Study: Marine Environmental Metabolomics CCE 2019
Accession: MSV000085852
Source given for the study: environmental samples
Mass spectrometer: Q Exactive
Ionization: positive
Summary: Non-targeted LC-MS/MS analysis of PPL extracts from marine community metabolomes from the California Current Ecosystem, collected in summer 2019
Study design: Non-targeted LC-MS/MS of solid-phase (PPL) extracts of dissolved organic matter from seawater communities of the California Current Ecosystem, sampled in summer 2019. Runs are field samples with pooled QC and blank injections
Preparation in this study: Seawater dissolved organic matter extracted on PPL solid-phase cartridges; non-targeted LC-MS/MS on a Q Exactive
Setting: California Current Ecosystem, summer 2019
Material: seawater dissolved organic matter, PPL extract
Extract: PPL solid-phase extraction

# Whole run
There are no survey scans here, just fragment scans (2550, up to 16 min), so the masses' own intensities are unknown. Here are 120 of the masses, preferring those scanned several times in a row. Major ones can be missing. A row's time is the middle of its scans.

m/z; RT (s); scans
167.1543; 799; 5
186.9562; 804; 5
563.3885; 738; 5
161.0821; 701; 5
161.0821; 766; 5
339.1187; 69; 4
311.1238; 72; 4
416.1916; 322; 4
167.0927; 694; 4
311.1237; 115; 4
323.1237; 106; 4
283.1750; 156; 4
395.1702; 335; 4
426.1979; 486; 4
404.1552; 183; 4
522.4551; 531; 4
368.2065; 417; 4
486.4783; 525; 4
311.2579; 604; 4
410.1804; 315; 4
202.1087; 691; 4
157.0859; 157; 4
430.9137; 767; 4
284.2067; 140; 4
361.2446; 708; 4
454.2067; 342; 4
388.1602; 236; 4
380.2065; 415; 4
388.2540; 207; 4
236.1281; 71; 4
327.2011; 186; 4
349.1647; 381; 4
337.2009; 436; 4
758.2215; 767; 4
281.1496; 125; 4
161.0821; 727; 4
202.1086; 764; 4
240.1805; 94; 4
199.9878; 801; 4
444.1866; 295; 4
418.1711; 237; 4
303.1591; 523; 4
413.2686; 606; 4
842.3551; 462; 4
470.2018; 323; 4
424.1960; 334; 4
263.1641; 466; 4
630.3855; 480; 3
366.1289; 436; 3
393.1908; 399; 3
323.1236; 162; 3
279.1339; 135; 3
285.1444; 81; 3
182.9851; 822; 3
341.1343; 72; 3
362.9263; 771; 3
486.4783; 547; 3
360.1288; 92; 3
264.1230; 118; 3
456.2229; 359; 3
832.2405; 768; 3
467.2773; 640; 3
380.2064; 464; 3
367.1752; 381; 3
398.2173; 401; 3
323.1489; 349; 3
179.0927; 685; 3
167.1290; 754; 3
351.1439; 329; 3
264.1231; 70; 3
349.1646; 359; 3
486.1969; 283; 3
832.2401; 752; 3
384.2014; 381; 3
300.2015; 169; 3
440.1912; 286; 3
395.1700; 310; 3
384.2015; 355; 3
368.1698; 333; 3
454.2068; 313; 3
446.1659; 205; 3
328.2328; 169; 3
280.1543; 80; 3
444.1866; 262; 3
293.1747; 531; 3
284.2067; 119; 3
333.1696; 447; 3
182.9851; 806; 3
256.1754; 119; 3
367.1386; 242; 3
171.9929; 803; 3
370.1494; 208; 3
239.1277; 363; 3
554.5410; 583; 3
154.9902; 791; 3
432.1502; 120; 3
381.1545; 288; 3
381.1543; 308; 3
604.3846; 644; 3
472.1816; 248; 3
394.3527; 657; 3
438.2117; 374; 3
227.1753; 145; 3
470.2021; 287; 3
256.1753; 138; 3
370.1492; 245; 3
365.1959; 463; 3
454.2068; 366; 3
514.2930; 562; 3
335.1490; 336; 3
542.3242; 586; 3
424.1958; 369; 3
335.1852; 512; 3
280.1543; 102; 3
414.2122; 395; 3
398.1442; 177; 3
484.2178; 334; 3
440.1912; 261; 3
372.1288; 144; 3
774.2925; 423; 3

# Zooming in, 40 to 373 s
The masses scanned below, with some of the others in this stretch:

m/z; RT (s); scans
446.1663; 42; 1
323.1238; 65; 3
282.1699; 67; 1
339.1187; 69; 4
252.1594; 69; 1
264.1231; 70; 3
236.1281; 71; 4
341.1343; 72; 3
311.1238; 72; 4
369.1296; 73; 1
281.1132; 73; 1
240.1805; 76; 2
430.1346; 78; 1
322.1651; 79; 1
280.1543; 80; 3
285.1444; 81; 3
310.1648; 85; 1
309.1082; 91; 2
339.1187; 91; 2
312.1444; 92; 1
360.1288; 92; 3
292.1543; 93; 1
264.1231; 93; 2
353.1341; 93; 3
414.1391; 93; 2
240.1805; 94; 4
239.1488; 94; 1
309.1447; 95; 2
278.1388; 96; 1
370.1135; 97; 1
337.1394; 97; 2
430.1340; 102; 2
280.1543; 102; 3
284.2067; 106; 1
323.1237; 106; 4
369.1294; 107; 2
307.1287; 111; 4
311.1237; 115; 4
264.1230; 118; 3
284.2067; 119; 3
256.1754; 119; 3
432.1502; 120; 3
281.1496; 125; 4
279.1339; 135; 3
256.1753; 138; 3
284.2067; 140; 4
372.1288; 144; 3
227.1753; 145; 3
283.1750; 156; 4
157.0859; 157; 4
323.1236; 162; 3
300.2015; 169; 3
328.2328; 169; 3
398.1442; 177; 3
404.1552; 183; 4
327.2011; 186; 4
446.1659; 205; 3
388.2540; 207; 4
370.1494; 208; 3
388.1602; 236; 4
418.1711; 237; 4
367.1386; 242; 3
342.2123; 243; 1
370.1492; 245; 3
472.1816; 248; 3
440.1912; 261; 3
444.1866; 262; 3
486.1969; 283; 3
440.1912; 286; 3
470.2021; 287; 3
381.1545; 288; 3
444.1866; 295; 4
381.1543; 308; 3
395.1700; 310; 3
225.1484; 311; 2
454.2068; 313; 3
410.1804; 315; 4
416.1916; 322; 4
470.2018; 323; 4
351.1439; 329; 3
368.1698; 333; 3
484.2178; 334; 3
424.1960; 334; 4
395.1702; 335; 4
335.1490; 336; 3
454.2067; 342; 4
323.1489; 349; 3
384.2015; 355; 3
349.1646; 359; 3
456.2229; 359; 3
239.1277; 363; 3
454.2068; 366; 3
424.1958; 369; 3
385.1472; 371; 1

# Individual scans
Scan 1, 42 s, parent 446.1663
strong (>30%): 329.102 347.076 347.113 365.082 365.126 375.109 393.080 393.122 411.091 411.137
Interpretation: Ion formula probably C19H28NO11+. Another ion of the same compound would help confirm this.

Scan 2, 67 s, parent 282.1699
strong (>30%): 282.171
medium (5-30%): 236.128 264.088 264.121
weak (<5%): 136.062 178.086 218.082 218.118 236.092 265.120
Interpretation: Ion formula probably C15H24NO4+.
Peaks: m/z 136.062 C4H10NO4+ loss of C11H14; m/z 178.086 C10H12NO2+ loss of C5H12O2; m/z 218.118 C13H16NO2+; m/z 236.128 C13H18NO3+ loss of C2H6O; m/z 282.171 precursor

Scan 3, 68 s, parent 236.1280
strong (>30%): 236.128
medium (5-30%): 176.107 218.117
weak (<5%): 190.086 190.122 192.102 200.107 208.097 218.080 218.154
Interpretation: Composition C13H18NO3+; not identified further. A better scan would help confirm this.
Peaks: m/z 176.107 C11H14NO+ loss of C2H4O2; m/z 190.086 C11H12NO2+ loss of C2H6O; m/z 192.102 C11H14NO2+ loss of C2H4O; m/z 200.107 C13H14NO+ loss of 2 H2O; m/z 208.097 C11H14NO3+ loss of C2H4; m/z 236.128 precursor

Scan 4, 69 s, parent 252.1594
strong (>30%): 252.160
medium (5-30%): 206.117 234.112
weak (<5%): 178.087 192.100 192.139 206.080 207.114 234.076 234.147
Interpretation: Ion formula probably C14H22NO3+.

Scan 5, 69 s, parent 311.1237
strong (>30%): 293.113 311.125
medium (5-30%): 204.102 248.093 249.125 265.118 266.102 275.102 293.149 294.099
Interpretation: Likely formula C14H18N2O6 ([M+H]+, ion C14H19N2O6+).
Peaks: m/z 204.102 C12H14NO2+ loss of C2H5NO4; m/z 248.093 C13H14NO4+ loss of CH5NO2; m/z 249.125 C13H17N2O3+ loss of CH2O3; m/z 294.099 C14H16NO6+ loss of NH3; m/z 311.125 precursor

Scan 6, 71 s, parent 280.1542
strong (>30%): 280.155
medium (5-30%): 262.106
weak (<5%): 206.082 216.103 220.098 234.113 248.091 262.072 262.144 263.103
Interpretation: Composition C15H22NO4+; not identified further.
Peaks: m/z 206.082 C11H12NO3+ loss of C4H10O; m/z 216.103 C13H14NO2+; m/z 220.098 C12H14NO3+ loss of C3H8O; m/z 234.113 C13H16NO3+ loss of C2H6O; m/z 262.144 C15H20NO3+ loss of H2O; m/z 280.155 precursor

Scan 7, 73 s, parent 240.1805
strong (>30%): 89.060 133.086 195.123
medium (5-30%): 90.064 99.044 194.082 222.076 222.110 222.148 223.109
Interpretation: Likely formula C10H22O5 ([M+NH4]+, ion C10H26NO5+). A better scan would help confirm this.
Peaks: m/z 89.060 C4H9O2+; m/z 99.044 C5H7O2+; m/z 195.123 C8H19O5+ loss of C2H7N

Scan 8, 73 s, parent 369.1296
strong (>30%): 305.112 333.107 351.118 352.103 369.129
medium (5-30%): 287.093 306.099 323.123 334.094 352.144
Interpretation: Composition C16H21N2O8+; not identified further. A better scan would help confirm this.

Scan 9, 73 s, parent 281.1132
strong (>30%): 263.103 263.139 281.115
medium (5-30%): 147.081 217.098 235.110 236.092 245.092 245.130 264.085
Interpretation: Composition C13H17N2O5+; not identified further. A better scan would help confirm this.
Peaks: m/z 147.081 C10H11O+ loss of C3H6N2O4; m/z 217.098 C12H13N2O2+ loss of CH2O2 + H2O; m/z 236.092 C12H14NO4+ loss of CH3NO; m/z 263.103 C13H15N2O4+ loss of H2O; m/z 281.115 precursor

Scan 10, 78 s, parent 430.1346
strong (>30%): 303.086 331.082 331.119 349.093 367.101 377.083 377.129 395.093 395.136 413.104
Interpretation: Composition C18H24NO11+; not identified further.
Peaks: m/z 303.086 C16H15O6+; m/z 331.082 C17H15O7+; m/z 349.093 C17H17O8+

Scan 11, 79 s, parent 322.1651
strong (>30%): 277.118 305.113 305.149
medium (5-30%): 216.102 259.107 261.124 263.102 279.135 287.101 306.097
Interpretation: Ion formula probably C17H24NO5+. A better scan would help confirm this. Much of the strong signal is not assigned to this ion.

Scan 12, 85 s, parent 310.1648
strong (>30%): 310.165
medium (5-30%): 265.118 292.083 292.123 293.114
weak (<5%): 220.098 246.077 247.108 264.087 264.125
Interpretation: Ion formula probably C16H24NO5+.

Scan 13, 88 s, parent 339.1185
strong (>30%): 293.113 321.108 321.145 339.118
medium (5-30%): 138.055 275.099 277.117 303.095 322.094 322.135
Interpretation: Likely formula C15H18N2O7 ([M+H]+, ion C15H19N2O7+).

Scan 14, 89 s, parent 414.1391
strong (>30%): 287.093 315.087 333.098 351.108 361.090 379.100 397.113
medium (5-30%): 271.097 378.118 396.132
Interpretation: Likely formula C18H20O10 ([M+NH4]+, ion C18H24NO10+).
Peaks: m/z 271.097 C16H15O4+; m/z 287.093 C16H15O5+; m/z 315.087 C17H15O6+; m/z 333.098 C17H17O7+; m/z 351.108 C17H19O8+ loss of CH5NO2; m/z 397.113 C18H21O10+ loss of NH3

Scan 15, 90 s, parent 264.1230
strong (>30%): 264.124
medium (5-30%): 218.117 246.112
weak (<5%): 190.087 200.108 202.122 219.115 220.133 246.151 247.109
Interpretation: Composition C14H18NO4+; not identified further.

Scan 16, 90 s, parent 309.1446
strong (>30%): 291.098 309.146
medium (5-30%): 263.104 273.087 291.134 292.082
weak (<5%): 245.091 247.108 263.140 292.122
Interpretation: Ion formula probably C15H21N2O5+.

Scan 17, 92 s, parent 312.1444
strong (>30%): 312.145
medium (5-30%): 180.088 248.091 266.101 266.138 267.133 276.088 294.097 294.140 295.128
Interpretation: Likely formula C15H21NO6 ([M+H]+, ion C15H22NO6+).
Peaks: m/z 180.088 C6H14NO5+ loss of C9H8O; m/z 312.145 precursor

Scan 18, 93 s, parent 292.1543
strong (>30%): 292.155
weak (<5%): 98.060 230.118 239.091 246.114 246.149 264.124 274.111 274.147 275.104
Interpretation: Ion formula probably C16H22NO4+.
Peaks: m/z 98.060 C5H8NO+ loss of C11H14O3; m/z 230.118 C14H16NO2+ loss of C2H6O2; m/z 246.114 C14H16NO3+ loss of C2H6O; m/z 246.149 C15H20NO2+ loss of CH2O2; m/z 264.124 C14H18NO4+ loss of C2H4; m/z 292.155 precursor

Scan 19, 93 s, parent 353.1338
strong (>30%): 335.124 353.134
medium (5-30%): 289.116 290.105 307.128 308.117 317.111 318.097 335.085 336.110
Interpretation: Ion formula probably C16H21N2O7+.

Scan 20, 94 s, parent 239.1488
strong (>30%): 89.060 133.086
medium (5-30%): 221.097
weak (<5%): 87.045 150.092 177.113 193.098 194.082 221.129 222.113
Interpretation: Likely pentaethylene glycol, OCCOCCOCCOCCOCCO (C10H22O6, [M+H]+).
Chance of each structure for C10H22O6 [M+H]+: pentaethylene glycol, OCCOCCOCCOCCOCCO (76%); something else (24%)
Peaks: m/z 89.060 C4H9O2+ loss of C6H14O4

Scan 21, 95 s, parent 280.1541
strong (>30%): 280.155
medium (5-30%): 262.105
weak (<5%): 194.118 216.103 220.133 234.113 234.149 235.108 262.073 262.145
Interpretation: Composition C15H22NO4+; not identified further.
Peaks: m/z 194.118 C11H16NO2+ loss of C4H6O2; m/z 216.103 C13H14NO2+; m/z 220.133 C13H18NO2+ loss of C2H4O2; m/z 234.113 C13H16NO3+ loss of C2H6O; m/z 234.149 C14H20NO2+ loss of CH2O2; m/z 262.145 C15H20NO3+ loss of H2O; m/z 280.155 precursor

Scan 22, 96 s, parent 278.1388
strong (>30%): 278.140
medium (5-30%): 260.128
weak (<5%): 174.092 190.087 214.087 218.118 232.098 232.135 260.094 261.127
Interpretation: Composition C15H20NO4+; not identified further.
Peaks: m/z 174.092 C11H12NO+ loss of C4H8O3; m/z 190.087 C11H12NO2+ loss of C4H8O2; m/z 214.087 C13H12NO2+; m/z 218.118 C13H16NO2+ loss of C2H4O2; m/z 232.098 C13H14NO3+ loss of C2H6O; m/z 232.135 C14H18NO2+ loss of CH2O2; m/z 278.140 precursor

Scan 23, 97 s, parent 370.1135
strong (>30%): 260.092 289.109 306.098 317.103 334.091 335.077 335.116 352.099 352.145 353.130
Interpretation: Ion formula probably C16H20NO9+.

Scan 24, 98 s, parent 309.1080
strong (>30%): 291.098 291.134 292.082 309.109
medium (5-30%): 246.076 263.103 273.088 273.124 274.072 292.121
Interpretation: Likely formula C14H16N2O6 ([M+H]+, ion C14H17N2O6+).
Chance of each structure for C14H16N2O6 [M+H]+: Indicaxanthin, O=C([O-])C1=CC(=CC=[N+]2CCCC2C(=O)O)CC(C(=O)O)N1 (10%); something else (90%)
Peaks: m/z 246.076 C13H12NO4+ loss of CH5NO2; m/z 263.103 C13H15N2O4+ loss of CH2O2; m/z 273.088 C14H13N2O4+ loss of 2 H2O; m/z 274.072 C14H12NO5+ loss of H2O + NH3; m/z 291.098 C14H15N2O5+ loss of H2O; m/z 292.082 C14H14NO6+ loss of NH3; m/z 309.109 precursor

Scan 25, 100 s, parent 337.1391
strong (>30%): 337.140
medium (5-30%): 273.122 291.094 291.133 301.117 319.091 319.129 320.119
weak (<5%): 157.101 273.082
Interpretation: Ion formula probably C16H21N2O6+.

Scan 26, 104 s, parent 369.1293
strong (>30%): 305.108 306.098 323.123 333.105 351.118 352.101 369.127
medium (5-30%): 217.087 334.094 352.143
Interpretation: Neutral losses: H2O + NH3 to 334.094. No formula scored well. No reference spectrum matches.

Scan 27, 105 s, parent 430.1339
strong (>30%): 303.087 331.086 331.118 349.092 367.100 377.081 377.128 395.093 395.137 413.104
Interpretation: Composition C18H24NO11+; not identified further. A better scan would help confirm this.

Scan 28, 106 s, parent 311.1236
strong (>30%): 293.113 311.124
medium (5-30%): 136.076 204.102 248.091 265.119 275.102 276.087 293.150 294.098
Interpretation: Likely formula C14H18N2O6 ([M+H]+, ion C14H19N2O6+).
Peaks: m/z 136.076 C8H10NO+ loss of C6H9NO5; m/z 204.102 C12H14NO2+ loss of C2H5NO4; m/z 265.119 C13H17N2O4+ loss of CH2O2; m/z 276.087 C14H14NO5+ loss of H2O + NH3; m/z 294.098 C14H16NO6+ loss of NH3; m/z 311.124 precursor

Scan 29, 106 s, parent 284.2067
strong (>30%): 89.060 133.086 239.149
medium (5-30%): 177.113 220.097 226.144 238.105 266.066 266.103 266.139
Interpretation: Likely formula C12H26O6 ([M+NH4]+, ion C12H30NO6+).
Chance of each structure for C12H26O6 [M+NH4]+: 3,6,9,12,15-Pentaoxaheptadecan-1-ol, CCOCCOCCOCCOCCOCCO (41%); something else (59%)
Peaks: m/z 89.060 C4H9O2+; m/z 239.149 C10H23O6+ loss of C2H7N

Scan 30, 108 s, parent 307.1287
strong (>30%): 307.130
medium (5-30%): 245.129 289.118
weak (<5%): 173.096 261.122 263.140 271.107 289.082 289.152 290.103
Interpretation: Composition C15H19N2O5+; not identified further.

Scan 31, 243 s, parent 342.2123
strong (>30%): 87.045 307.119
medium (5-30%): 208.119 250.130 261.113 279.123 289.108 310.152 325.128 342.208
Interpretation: Likely formula C14H28O8 ([M+NH4]+, ion C14H32NO8+).

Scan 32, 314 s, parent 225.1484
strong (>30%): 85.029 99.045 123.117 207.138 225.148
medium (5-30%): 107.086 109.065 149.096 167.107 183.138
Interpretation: Likely formula C13H20O3 ([M+H]+, ion C13H21O3+).
Peaks: m/z 85.029 C4H5O2+ loss of C9H16O; m/z 99.045 C5H7O2+ loss of C8H14O; m/z 107.086 C8H11+ loss of C5H10O3; m/z 109.065 C7H9O+ loss of C6H12O2; m/z 123.117 C9H15+ loss of C4H6O3; m/z 149.096 C10H13O+ loss of C3H8O2; m/z 167.107 C10H15O2+ loss of C3H6O; m/z 183.138 C11H19O2+ loss of C2H2O; m/z 207.138 C13H19O2+ loss of H2O; m/z 225.148 precursor

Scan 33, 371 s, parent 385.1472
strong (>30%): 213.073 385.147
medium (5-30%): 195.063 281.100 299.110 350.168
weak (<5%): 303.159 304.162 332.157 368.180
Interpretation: Likely formula C16H26O9 ([M+Na]+, ion C16H26NaO9+).

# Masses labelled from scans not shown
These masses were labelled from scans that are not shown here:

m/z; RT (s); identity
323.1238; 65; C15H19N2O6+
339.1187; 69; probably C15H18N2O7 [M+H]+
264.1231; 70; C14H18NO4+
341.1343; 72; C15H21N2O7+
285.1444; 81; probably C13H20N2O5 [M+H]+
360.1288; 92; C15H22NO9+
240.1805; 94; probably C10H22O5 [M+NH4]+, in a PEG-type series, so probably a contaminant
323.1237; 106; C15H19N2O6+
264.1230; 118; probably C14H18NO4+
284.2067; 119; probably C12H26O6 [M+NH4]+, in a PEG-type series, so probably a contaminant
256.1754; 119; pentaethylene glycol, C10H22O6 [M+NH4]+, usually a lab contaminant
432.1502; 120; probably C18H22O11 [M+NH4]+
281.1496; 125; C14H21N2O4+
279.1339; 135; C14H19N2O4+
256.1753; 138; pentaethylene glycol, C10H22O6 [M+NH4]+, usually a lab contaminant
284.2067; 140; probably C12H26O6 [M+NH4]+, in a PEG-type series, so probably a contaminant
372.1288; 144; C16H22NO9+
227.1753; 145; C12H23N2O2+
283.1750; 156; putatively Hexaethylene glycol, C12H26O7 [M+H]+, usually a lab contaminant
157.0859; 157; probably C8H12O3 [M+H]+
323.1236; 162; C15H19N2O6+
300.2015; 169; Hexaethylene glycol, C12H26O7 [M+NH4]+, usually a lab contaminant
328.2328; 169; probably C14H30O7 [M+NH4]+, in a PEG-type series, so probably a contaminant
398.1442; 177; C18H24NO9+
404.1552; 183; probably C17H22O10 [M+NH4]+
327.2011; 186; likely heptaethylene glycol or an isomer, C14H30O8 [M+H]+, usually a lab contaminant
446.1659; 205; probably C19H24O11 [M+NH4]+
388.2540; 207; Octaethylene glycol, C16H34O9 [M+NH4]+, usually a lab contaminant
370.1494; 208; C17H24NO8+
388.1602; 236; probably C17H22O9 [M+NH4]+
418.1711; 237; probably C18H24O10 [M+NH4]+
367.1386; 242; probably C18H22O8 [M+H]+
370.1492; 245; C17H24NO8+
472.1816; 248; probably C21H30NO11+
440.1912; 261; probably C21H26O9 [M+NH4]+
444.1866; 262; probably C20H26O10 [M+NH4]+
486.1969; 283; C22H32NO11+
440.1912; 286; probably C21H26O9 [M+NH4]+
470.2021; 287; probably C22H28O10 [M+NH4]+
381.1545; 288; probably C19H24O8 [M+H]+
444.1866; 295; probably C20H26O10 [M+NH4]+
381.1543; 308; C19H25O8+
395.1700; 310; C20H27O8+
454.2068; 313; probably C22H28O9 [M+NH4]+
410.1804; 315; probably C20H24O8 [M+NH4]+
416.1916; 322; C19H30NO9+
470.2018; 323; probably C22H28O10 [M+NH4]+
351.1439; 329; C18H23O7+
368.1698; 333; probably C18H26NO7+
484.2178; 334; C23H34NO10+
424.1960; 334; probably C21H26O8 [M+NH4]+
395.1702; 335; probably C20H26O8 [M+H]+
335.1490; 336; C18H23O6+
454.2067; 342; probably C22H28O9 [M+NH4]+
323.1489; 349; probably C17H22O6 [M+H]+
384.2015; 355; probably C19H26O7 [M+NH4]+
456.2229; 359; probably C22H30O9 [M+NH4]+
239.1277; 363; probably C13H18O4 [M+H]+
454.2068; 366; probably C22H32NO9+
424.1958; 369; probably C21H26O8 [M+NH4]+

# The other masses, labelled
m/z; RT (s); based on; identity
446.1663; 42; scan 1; tentatively C19H28NO11+
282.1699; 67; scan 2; tentatively C15H24NO4+
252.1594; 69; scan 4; tentatively C14H22NO3+
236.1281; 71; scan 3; probably C13H18NO3+
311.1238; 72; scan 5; probably C14H18N2O6 [M+H]+
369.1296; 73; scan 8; probably C16H21N2O8+
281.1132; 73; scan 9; probably C13H17N2O5+
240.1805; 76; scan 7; probably C10H22O5 [M+NH4]+, in a PEG-type series, so probably a contaminant
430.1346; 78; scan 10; C18H24NO11+
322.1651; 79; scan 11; tentatively C17H24NO5+ (the spectrum may be mixed)
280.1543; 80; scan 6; C15H22NO4+
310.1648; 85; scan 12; tentatively C16H24NO5+
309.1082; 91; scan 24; probably C14H16N2O6 [M+H]+
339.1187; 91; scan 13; probably C15H18N2O7 [M+H]+
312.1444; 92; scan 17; probably C15H21NO6 [M+H]+
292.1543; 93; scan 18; tentatively C16H22NO4+
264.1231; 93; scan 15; probably C14H18NO4+
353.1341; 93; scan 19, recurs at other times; tentatively C16H21N2O7+ (perhaps background, or a peak's tail)
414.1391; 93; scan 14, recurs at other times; probably C18H20O10 [M+NH4]+ (perhaps background, or a peak's tail)
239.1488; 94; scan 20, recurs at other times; likely pentaethylene glycol, C10H22O6 [M+H]+, usually a lab contaminant (perhaps background, or a peak's tail)
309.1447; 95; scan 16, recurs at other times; tentatively C15H21N2O5+ (perhaps background, or a peak's tail)
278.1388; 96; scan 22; C15H20NO4+
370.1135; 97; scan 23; tentatively C16H20NO9+
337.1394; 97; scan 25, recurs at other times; tentatively C16H21N2O6+ (perhaps background, or a peak's tail)
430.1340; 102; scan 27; probably C18H24NO11+
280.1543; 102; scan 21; C15H22NO4+
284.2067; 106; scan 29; probably C12H26O6 [M+NH4]+, in a PEG-type series, so probably a contaminant
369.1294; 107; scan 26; no label
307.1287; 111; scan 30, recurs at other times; probably C15H19N2O5+ (perhaps background, or a peak's tail)
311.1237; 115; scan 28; probably C14H18N2O6 [M+H]+
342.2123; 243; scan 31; probably C14H28O8 [M+NH4]+
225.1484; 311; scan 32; probably C13H20O3 [M+H]+
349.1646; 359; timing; probably [M+H-H2O]+ of the molecule that gives 384.2015 (C19H26O7)
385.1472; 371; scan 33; probably C16H26O9 [M+Na]+

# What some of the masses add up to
- At 355 s, 2 masses probably come from one molecule, C19H26O7: 384.2015 [M+NH4]+ and 349.1646 [M+H-H2O]+.